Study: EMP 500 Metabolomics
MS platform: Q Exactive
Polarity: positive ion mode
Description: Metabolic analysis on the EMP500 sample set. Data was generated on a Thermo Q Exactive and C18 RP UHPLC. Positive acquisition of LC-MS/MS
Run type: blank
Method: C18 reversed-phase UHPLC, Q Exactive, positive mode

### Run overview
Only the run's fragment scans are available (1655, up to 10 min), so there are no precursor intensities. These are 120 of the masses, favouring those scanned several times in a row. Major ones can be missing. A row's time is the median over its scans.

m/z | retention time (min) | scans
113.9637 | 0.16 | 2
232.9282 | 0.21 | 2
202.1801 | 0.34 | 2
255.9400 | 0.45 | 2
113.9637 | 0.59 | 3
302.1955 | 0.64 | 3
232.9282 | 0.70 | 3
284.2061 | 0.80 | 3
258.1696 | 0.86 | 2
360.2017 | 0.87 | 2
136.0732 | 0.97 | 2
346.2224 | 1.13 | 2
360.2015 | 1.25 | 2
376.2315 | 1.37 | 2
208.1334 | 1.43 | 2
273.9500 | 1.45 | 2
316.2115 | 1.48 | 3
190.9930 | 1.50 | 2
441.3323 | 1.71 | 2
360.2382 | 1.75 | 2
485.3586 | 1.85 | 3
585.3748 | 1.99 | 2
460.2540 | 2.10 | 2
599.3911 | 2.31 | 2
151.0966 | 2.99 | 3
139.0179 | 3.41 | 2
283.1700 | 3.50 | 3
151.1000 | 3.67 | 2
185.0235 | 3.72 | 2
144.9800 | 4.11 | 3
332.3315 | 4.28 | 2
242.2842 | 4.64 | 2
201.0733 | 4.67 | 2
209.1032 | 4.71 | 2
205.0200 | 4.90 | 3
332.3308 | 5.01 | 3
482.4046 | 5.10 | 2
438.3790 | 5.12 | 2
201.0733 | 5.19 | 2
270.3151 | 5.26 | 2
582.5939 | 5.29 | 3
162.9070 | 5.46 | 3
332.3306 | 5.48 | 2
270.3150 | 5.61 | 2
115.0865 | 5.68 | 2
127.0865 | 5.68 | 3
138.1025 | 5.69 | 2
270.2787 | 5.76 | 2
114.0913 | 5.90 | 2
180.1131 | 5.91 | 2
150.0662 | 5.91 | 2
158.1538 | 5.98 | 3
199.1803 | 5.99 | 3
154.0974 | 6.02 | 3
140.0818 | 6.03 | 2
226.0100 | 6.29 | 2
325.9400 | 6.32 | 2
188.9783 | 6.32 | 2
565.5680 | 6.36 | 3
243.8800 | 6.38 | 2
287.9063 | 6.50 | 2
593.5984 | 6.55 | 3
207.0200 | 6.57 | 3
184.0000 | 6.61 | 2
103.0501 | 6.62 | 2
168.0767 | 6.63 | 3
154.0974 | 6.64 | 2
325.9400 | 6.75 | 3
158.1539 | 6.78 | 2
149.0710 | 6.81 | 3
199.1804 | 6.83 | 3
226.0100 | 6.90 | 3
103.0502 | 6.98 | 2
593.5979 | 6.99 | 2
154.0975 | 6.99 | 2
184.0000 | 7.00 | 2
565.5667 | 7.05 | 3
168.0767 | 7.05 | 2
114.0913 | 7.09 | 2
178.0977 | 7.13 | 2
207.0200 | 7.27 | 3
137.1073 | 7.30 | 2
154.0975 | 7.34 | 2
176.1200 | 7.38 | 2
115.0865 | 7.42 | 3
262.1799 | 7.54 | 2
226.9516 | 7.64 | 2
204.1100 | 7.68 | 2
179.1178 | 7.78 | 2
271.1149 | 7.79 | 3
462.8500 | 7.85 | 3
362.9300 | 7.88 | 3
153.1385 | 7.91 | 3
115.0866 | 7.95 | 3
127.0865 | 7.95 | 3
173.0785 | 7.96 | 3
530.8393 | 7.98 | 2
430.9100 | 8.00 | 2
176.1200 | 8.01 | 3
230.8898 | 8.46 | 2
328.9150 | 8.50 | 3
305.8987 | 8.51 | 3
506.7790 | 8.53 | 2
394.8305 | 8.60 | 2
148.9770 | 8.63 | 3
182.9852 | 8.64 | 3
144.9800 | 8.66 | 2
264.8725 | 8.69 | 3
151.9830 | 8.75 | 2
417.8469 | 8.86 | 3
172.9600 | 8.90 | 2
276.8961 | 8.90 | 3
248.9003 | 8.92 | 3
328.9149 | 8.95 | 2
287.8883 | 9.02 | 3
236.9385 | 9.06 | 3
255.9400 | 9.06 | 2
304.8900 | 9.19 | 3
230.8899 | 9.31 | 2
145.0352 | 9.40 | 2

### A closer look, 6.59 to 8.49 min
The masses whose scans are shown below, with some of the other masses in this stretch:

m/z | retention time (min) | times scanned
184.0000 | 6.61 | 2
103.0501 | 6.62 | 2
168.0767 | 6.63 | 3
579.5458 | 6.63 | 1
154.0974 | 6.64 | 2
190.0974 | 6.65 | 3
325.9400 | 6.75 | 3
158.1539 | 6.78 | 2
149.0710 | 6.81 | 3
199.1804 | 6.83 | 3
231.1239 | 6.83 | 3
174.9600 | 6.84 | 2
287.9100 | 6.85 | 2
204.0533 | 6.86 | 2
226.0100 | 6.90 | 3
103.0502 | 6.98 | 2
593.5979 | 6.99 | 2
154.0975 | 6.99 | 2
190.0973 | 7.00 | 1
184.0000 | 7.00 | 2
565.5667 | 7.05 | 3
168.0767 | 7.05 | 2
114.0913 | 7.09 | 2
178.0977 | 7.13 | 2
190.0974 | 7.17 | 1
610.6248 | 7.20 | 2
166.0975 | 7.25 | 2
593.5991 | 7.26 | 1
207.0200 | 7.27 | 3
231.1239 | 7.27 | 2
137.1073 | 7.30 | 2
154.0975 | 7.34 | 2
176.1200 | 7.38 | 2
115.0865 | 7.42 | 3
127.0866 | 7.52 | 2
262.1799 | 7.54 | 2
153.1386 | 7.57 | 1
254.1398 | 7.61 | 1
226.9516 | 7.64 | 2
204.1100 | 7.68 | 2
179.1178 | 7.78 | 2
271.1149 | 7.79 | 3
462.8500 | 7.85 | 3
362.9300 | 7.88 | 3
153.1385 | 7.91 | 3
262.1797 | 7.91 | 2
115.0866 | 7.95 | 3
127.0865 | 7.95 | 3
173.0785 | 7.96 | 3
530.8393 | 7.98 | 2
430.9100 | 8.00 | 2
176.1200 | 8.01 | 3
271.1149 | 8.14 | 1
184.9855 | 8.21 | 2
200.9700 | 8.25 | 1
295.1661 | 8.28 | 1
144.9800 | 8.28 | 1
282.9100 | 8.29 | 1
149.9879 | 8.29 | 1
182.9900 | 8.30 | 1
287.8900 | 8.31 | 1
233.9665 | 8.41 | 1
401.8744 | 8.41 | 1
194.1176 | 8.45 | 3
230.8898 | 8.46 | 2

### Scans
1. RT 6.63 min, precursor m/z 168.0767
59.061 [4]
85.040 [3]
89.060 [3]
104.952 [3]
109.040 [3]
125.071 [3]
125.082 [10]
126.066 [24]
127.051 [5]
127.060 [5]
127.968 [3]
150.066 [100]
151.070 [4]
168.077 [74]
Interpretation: C7H10N3O2+; most likely C7H9N3O2 as [M+H]+. No structure assigned. (p = 0.97).
Annotated peaks:
  126.066 = C5H8N3O+ (C2H2O lost)
  150.066 = C7H8N3O+ (H2O lost)
  168.077 = C7H10N3O2+ precursor
Structure candidates for C7H9N3O2 [M+H]+, most likely first:
  6% N-(6-methoxypyrimidin-4-yl)acetamide, COc1cc(NC(C)=O)ncn1
  4% CC(=O)c1c(N)nc(C)[nH]c1=O (in silico)
  3% N-(2-methyl-6-oxo-1H-pyrimidin-4-yl)acetamide, CC(=O)Nc1cc(=O)[nH]c(C)n1 (in silico)
  87% something else

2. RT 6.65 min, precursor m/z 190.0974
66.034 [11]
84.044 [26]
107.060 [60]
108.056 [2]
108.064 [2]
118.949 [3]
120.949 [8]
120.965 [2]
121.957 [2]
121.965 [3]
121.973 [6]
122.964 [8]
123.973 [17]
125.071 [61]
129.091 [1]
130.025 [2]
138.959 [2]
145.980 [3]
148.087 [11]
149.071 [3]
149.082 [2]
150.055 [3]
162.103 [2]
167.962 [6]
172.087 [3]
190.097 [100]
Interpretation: C10H12N3O+; most likely C10H11N3O as [M+H]+. No structure assigned. (p = 0.92).
Annotated peaks:
  66.034 = C4H4N+
  84.044 = C4H6NO+
  107.060 = C6H7N2+ (C4H5NO lost)
  125.071 = C6H9N2O+ (C4H3N lost)
  148.087 = C8H10N3+ (C2H2O lost)
  149.071 = C8H9N2O+ (C2H3N lost)
  172.087 = C10H10N3+ (H2O lost)
  190.097 = C10H12N3O+ precursor
Structure candidates for C10H11N3O [M+H]+, most likely first:
  20% Cc1cc(C)n2c(=O)cc(C)nc2n1 (in silico)
  80% something else

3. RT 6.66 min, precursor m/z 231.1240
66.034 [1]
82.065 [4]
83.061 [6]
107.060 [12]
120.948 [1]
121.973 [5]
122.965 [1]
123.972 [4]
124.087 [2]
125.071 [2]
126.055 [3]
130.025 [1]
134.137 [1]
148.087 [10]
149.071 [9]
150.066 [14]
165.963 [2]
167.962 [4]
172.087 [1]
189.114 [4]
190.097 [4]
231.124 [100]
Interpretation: Composition C12H15N4O+; not identified further. (p = 0.97).
Annotated peaks:
  66.034 = C4H4N+
  82.065 = C5H8N+
  83.061 = C4H7N2+
  107.060 = C6H7N2+
  124.087 = C6H10N3+
  125.071 = C6H9N2O+
  148.087 = C8H10N3+ (C4H5NO lost)
  149.071 = C8H9N2O+ (C4H6N2 lost)
  150.066 = C7H8N3O+ (C5H7N lost)
  172.087 = C10H10N3+ (C2H5NO lost)
  189.114 = C10H13N4+ (C2H2O lost)
  190.097 = C10H12N3O+ (C2H3N lost)
  231.124 = C12H15N4O+ precursor

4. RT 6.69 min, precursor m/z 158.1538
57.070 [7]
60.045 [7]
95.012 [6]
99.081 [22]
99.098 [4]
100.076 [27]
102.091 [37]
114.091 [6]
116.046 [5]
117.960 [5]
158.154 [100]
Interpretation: C9H20NO+; most likely C9H19NO as [M+H]+. No structure assigned. (p = 0.93).
Annotated peaks:
  57.070 = C4H9+
  60.045 = C2H6NO+ (C7H14 lost)
  99.081 = C6H11O+ (C3H9N lost)
  100.076 = C5H10NO+ (C4H10 lost)
  102.091 = C5H12NO+ (C4H8 lost)
  114.091 = C6H12NO+ (C3H8 lost)
  158.154 = C9H20NO+ precursor
Structure candidates for C9H19NO [M+H]+, most likely first:
  8% N,N-dibutylformamide, CCCCN(C=O)CCCC
  5% N-heptylacetamide, CCCCCCCNC(C)=O
  5% 3-methyl-N-propylpentanamide, CCCNC(=O)CC(C)CC
  82% something else

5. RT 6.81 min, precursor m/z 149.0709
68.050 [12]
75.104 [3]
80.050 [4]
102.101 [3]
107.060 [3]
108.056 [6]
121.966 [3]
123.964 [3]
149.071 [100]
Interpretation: Composition C8H9N2O+; not identified further. (p = 0.99).
Annotated peaks:
  68.050 = C4H6N+ (C4H3NO lost)
  80.050 = C5H6N+ (C3H3NO lost)
  107.060 = C6H7N2+ (C2H2O lost)
  149.071 = C8H9N2O+ precursor

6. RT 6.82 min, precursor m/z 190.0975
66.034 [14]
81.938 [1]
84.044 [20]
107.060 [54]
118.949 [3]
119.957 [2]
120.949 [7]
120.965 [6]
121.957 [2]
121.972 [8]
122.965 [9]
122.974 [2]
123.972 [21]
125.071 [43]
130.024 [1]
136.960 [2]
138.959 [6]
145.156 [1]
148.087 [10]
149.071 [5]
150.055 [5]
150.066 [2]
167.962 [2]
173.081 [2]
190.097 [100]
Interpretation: C10H12N3O+; most likely C10H11N3O as [M+H]+. No structure assigned. (p = 0.92).
Annotated peaks:
  66.034 = C4H4N+
  84.044 = C4H6NO+
  107.060 = C6H7N2+ (C4H5NO lost)
  125.071 = C6H9N2O+ (C4H3N lost)
  148.087 = C8H10N3+ (C2H2O lost)
  149.071 = C8H9N2O+ (C2H3N lost)
  190.097 = C10H12N3O+ precursor
Structure candidates for C10H11N3O [M+H]+, most likely first:
  20% Cc1cc(C)n2c(=O)cc(C)nc2n1 (in silico)
  80% something else

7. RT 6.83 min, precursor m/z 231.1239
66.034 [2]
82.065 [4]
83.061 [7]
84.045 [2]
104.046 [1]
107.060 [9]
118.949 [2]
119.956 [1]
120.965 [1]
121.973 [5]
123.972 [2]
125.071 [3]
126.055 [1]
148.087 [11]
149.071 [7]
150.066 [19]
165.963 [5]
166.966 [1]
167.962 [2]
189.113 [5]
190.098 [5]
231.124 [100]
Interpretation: C12H15N4O+; most likely C12H14N4O as [M+H]+. No structure assigned. (p = 0.95).
Annotated peaks:
  66.034 = C4H4N+
  82.065 = C5H8N+
  83.061 = C4H7N2+
  84.045 = C4H6NO+
  107.060 = C6H7N2+
  125.071 = C6H9N2O+
  148.087 = C8H10N3+ (C4H5NO lost)
  149.071 = C8H9N2O+ (C4H6N2 lost)
  150.066 = C7H8N3O+ (C5H7N lost)
  189.113 = C10H13N4+ (C2H2O lost)
  190.098 = C10H12N3O+ (C2H3N lost)
  231.124 = C12H15N4O+ precursor
Structure candidates for C12H14N4O [M+H]+, most likely first:
  6% Cc1cc(-n2c(C)nc(C)cc2=O)nc(C)n1 (in silico)
  4% Cc1cc(N2N=C(C3CC3)CC2=O)nc(C)n1
  90% something else

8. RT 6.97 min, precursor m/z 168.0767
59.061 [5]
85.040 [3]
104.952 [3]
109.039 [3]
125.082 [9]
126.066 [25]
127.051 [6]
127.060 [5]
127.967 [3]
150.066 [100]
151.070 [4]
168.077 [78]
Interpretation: C7H10N3O2+; most likely C7H9N3O2 as [M+H]+. No structure assigned. (p = 0.97).
Annotated peaks:
  59.061 = C2H7N2+
  126.066 = C5H8N3O+ (C2H2O lost)
  127.051 = C5H7N2O2+ (C2H3N lost)
  150.066 = C7H8N3O+ (H2O lost)
  168.077 = C7H10N3O2+ precursor
Structure candidates for C7H9N3O2 [M+H]+, most likely first:
  6% N-(6-methoxypyrimidin-4-yl)acetamide, COc1cc(NC(C)=O)ncn1
  4% CC(=O)c1c(N)nc(C)[nH]c1=O (in silico)
  3% N-(2-methyl-6-oxo-1H-pyrimidin-4-yl)acetamide, CC(=O)Nc1cc(=O)[nH]c(C)n1 (in silico)
  87% something else

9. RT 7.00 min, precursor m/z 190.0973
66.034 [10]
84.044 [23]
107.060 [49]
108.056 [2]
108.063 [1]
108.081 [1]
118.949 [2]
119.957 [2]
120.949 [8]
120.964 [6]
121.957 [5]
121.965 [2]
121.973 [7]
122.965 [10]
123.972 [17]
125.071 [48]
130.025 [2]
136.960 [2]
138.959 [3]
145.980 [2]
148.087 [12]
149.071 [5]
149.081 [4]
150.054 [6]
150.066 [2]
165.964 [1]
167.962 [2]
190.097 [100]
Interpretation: C10H12N3O+; most likely C10H11N3O as [M+H]+. No structure assigned. (p = 0.92).
Annotated peaks:
  66.034 = C4H4N+
  84.044 = C4H6NO+
  107.060 = C6H7N2+ (C4H5NO lost)
  125.071 = C6H9N2O+ (C4H3N lost)
  148.087 = C8H10N3+ (C2H2O lost)
  149.071 = C8H9N2O+ (C2H3N lost)
  190.097 = C10H12N3O+ precursor
Structure candidates for C10H11N3O [M+H]+, most likely first:
  20% Cc1cc(C)n2c(=O)cc(C)nc2n1 (in silico)
  80% something else

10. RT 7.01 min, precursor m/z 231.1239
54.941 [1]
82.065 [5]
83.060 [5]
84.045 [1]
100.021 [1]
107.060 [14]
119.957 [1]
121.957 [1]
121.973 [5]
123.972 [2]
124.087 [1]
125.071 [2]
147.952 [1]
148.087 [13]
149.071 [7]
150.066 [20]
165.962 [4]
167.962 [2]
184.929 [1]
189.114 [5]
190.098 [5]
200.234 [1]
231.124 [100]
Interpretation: C12H15N4O+; most likely C12H14N4O as [M+H]+. No structure assigned. (p = 0.95).
Annotated peaks:
  82.065 = C5H8N+
  83.060 = C4H7N2+
  84.045 = C4H6NO+
  107.060 = C6H7N2+
  124.087 = C6H10N3+
  125.071 = C6H9N2O+
  148.087 = C8H10N3+ (C4H5NO lost)
  149.071 = C8H9N2O+ (C4H6N2 lost)
  150.066 = C7H8N3O+ (C5H7N lost)
  189.114 = C10H13N4+ (C2H2O lost)
  190.098 = C10H12N3O+ (C2H3N lost)
  231.124 = C12H15N4O+ precursor
Structure candidates for C12H14N4O [M+H]+, most likely first:
  6% Cc1cc(-n2c(C)nc(C)cc2=O)nc(C)n1 (in silico)
  4% Cc1cc(N2N=C(C3CC3)CC2=O)nc(C)n1
  90% something else

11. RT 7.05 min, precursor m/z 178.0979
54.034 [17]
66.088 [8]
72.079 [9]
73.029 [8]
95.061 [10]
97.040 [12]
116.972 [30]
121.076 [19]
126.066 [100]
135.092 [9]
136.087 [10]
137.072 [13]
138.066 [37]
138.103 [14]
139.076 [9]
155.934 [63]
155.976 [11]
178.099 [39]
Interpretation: Composition C9H12N3O+; not identified further. (p = 0.92).
Annotated peaks:
  54.034 = C3H4N+
  95.061 = C5H7N2+ (C4H5NO lost)
  97.040 = C4H5N2O+ (C5H7N lost)
  121.076 = C7H9N2+ (C2H3NO lost)
  126.066 = C5H8N3O+ (C4H4 lost)
  135.092 = C8H11N2+ (HNCO lost)
  136.087 = C7H10N3+ (C2H2O lost)
  137.072 = C7H9N2O+ (C2H3N lost)
  138.066 = C6H8N3O+ (C3H4 lost)
  178.099 = C9H12N3O+ precursor

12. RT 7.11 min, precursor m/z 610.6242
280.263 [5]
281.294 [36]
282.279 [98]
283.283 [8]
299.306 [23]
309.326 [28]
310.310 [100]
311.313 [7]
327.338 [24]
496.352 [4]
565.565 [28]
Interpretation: Composition C38H80N3O2+; not identified further. Another ion of the same compound would help confirm this. (p = 0.93).
Annotated peaks:
  280.263 = C18H34NO+
  281.294 = C18H37N2+
  282.279 = C18H36NO+
  299.306 = C18H39N2O+
  309.326 = C20H41N2+
  310.310 = C20H40NO+
  327.338 = C20H43N2O+
  565.565 = C36H73N2O2+ (C2H7N lost)

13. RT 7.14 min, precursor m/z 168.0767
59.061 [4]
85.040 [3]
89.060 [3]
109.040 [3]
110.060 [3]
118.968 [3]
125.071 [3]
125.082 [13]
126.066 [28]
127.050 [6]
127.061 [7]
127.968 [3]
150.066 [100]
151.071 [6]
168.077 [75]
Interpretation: C7H10N3O2+; most likely C7H9N3O2 as [M+H]+. No structure assigned. (p = 0.97).
Annotated peaks:
  59.061 = C2H7N2+
  126.066 = C5H8N3O+ (C2H2O lost)
  127.050 = C5H7N2O2+ (C2H3N lost)
  150.066 = C7H8N3O+ (H2O lost)
  168.077 = C7H10N3O2+ precursor
Structure candidates for C7H9N3O2 [M+H]+, most likely first:
  6% N-(6-methoxypyrimidin-4-yl)acetamide, COc1cc(NC(C)=O)ncn1
  4% CC(=O)c1c(N)nc(C)[nH]c1=O (in silico)
  3% N-(2-methyl-6-oxo-1H-pyrimidin-4-yl)acetamide, CC(=O)Nc1cc(=O)[nH]c(C)n1 (in silico)
  87% something else

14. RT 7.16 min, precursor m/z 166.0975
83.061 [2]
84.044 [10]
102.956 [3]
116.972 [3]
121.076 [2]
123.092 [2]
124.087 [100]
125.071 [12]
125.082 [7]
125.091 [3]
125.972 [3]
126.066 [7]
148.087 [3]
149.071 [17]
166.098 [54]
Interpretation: Composition C8H12N3O+; not identified further. (p = 1.00).
Annotated peaks:
  84.044 = C4H6NO+ (C4H6N2 lost)
  124.087 = C6H10N3+ (C2H2O lost)
  125.071 = C6H9N2O+ (C2H3N lost)
  126.066 = C5H8N3O+ (C3H4 lost)
  149.071 = C8H9N2O+ (NH3 lost)
  166.098 = C8H12N3O+ precursor

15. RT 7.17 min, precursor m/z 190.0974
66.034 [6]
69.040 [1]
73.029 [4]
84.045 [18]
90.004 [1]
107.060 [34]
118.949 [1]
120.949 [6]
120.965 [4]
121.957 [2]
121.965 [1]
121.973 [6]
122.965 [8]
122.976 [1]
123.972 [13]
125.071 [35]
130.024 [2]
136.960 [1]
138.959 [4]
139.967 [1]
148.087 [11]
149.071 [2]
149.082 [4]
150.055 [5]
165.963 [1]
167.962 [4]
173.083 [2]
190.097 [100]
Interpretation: C10H12N3O+; most likely C10H11N3O as [M+H]+. No structure assigned. (p = 0.92).
Annotated peaks:
  66.034 = C4H4N+
  84.045 = C4H6NO+
  107.060 = C6H7N2+ (C4H5NO lost)
  125.071 = C6H9N2O+ (C4H3N lost)
  148.087 = C8H10N3+ (C2H2O lost)
  149.071 = C8H9N2O+ (C2H3N lost)
  190.097 = C10H12N3O+ precursor
Structure candidates for C10H11N3O [M+H]+, most likely first:
  20% Cc1cc(C)n2c(=O)cc(C)nc2n1 (in silico)
  80% something else

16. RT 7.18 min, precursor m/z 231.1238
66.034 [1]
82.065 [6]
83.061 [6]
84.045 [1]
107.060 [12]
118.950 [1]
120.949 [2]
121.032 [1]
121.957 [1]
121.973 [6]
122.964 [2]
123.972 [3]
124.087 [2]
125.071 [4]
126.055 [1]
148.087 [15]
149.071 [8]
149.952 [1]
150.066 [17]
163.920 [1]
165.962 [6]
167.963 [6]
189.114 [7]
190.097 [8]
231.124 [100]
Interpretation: Composition C12H15N4O+; not identified further. (p = 0.97).
Annotated peaks:
  66.034 = C4H4N+
  82.065 = C5H8N+
  83.061 = C4H7N2+
  84.045 = C4H6NO+
  107.060 = C6H7N2+
  124.087 = C6H10N3+
  125.071 = C6H9N2O+
  148.087 = C8H10N3+ (C4H5NO lost)
  149.071 = C8H9N2O+ (C4H6N2 lost)
  150.066 = C7H8N3O+ (C5H7N lost)
  189.114 = C10H13N4+ (C2H2O lost)
  190.097 = C10H12N3O+ (C2H3N lost)
  231.124 = C12H15N4O+ precursor

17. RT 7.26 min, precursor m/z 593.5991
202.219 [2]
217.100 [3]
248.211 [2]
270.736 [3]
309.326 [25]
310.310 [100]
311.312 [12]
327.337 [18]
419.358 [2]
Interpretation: Likely CCCCCCCCCCCCCCCCCC(=O)NCCNC(=O)CCCCCCCCCCCCCCCCC or a close isomer (C38H76N2O2, [M+H]+). (p = 0.75). Class: Fatty Acyls.
Annotated peaks:
  309.326 = C20H41N2+
  310.310 = C20H40NO+
  327.337 = C20H43N2O+

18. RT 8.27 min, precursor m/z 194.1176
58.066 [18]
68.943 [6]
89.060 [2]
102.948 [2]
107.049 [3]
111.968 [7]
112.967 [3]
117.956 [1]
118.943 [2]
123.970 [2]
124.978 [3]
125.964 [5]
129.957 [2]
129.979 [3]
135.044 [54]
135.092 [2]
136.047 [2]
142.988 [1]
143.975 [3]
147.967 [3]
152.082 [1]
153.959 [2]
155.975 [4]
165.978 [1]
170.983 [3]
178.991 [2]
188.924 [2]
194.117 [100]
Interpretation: C11H16NO2+; most likely C11H15NO2 as [M+H]+. No structure assigned. This scan alone may not settle the call. (p = 0.84).
Annotated peaks:
  58.066 = C3H8N+
  107.049 = C7H7O+ (C4H9NO lost)
  135.044 = C8H7O2+ (C3H9N lost)
  194.117 = C11H16NO2+ precursor

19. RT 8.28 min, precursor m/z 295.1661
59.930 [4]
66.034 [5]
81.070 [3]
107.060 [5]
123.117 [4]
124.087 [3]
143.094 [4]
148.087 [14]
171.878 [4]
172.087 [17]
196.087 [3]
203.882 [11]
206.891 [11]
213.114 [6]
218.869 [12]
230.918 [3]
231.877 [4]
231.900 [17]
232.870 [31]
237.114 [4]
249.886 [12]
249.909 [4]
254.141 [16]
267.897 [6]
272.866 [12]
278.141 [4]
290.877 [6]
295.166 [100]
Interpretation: Mass differences fit NH3 to 278.141. By mass alone: 148.087 C8H10N3+, 124.087 C6H10N3+, 123.117 C9H15+, 107.060 C6H7N2+, 81.070 C6H9+, 66.034 C4H4N+. Formula: undetermined. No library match.

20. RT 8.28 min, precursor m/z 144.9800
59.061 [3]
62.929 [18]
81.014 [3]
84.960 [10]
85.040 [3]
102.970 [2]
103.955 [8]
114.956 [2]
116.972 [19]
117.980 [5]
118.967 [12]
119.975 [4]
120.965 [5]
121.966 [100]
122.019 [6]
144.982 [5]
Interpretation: Likely inorganic or metal-containing ion. (p = 0.80)

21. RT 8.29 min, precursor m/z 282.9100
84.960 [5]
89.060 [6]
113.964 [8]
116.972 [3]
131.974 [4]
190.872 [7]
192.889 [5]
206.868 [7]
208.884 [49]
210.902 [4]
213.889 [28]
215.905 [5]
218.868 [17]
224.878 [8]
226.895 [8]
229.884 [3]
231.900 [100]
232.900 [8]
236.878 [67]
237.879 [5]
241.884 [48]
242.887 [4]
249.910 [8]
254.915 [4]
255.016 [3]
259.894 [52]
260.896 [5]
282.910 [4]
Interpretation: Likely inorganic or metal-containing ion. (p = 0.80)

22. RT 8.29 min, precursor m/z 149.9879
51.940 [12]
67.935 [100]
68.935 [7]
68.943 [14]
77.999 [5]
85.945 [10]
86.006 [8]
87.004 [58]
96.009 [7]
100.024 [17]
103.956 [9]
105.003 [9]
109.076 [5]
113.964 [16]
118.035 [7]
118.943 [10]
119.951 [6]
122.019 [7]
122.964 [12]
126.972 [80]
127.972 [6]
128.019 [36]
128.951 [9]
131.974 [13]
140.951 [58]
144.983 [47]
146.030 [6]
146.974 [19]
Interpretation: Likely inorganic or metal-containing ion. (p = 0.80)

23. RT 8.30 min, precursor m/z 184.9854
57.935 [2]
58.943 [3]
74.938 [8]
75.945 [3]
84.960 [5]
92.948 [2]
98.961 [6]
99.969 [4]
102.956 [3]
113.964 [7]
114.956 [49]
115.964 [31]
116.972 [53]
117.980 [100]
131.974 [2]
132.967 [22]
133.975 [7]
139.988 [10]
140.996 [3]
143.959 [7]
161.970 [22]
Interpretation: Likely inorganic or metal-containing ion. (p = 0.80)

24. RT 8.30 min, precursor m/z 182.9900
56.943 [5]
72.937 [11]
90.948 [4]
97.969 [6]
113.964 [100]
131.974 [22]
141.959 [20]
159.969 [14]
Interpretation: Likely inorganic or metal-containing ion. (p = 0.80)

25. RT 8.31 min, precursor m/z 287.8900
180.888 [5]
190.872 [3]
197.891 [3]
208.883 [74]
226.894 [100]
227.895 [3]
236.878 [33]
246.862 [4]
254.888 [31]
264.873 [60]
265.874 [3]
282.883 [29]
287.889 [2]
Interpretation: Likely inorganic or metal-containing ion. (p = 0.80)

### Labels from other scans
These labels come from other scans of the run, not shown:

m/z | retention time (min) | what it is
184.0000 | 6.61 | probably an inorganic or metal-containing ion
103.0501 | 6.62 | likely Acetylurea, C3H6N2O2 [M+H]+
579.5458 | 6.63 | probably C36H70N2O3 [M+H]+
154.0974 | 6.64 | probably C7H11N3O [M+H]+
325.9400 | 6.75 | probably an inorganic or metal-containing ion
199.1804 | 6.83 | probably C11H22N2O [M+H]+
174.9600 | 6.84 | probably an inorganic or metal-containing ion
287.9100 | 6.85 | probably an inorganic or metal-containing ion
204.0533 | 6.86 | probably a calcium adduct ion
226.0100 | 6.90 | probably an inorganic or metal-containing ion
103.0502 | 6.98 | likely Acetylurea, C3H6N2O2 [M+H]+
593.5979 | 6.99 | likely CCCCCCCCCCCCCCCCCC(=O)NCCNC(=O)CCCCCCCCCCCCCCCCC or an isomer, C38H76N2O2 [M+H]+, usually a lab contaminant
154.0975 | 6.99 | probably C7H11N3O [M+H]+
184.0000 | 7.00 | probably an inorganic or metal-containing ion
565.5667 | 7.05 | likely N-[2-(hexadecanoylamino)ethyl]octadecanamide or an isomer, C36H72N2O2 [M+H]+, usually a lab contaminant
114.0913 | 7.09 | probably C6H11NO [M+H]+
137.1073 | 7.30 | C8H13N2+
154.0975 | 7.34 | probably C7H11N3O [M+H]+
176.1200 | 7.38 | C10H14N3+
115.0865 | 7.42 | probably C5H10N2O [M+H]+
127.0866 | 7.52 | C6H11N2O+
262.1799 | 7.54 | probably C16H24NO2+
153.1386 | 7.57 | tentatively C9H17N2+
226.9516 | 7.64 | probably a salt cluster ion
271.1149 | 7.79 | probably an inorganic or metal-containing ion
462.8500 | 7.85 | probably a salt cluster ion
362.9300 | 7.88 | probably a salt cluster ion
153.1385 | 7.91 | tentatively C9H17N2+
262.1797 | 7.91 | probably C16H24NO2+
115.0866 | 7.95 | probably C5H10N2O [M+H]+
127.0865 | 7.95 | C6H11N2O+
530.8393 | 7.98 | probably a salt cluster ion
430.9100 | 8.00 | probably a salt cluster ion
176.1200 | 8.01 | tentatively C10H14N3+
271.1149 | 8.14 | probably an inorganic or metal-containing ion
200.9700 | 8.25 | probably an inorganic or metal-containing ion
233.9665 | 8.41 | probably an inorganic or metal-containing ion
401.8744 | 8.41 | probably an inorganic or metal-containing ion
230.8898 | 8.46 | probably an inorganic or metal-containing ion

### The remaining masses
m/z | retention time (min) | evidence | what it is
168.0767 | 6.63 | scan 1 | probably C7H9N3O2 [M+H]+
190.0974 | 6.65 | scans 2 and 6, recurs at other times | probably C10H11N3O [M+H]+ (perhaps background, or a peak's tail)
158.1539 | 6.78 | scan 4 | probably C9H19NO [M+H]+
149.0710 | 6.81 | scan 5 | C8H9N2O+
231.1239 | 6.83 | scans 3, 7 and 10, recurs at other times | probably C12H14N4O [M+H]+ (perhaps background, or a peak's tail)
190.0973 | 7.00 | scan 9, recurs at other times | probably C10H11N3O [M+H]+ (perhaps background, or a peak's tail)
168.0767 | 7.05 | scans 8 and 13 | probably C7H9N3O2 [M+H]+
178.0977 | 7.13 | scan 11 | C9H12N3O+
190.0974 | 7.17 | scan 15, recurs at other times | probably C10H11N3O [M+H]+ (perhaps background, or a peak's tail)
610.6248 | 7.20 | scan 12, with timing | probably [M+NH4]+ of the molecule that gives 593.5991 (C38H76N2O2), usually a lab contaminant
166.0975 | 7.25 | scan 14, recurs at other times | C8H12N3O+ (perhaps background, or a peak's tail)
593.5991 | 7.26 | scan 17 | likely CCCCCCCCCCCCCCCCCC(=O)NCCNC(=O)CCCCCCCCCCCCCCCCC or an isomer, C38H76N2O2 [M+H]+, usually a lab contaminant
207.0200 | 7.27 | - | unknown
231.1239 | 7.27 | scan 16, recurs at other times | C12H15N4O+ (perhaps background, or a peak's tail)
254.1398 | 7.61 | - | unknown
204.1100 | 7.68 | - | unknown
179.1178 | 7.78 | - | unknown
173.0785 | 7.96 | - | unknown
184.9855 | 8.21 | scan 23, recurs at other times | probably an inorganic or metal-containing ion (perhaps background, or a peak's tail)
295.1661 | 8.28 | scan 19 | unknown
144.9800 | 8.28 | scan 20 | probably an inorganic or metal-containing ion
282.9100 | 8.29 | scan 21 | probably an inorganic or metal-containing ion
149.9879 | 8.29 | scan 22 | probably an inorganic or metal-containing ion
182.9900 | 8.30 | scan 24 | probably an inorganic or metal-containing ion
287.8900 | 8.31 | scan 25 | probably an inorganic or metal-containing ion
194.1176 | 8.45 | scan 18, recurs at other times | probably C11H15NO2 [M+H]+ (perhaps background, or a peak's tail)

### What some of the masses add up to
- At 7.26 min, 2 masses probably come from one molecule, likely CCCCCCCCCCCCCCCCCC(=O)NCCNC(=O)CCCCCCCCCCCCCCCCC or an isomer (C38H76N2O2), usually a lab contaminant: 593.5991 [M+H]+ and 610.6248 [M+NH4]+.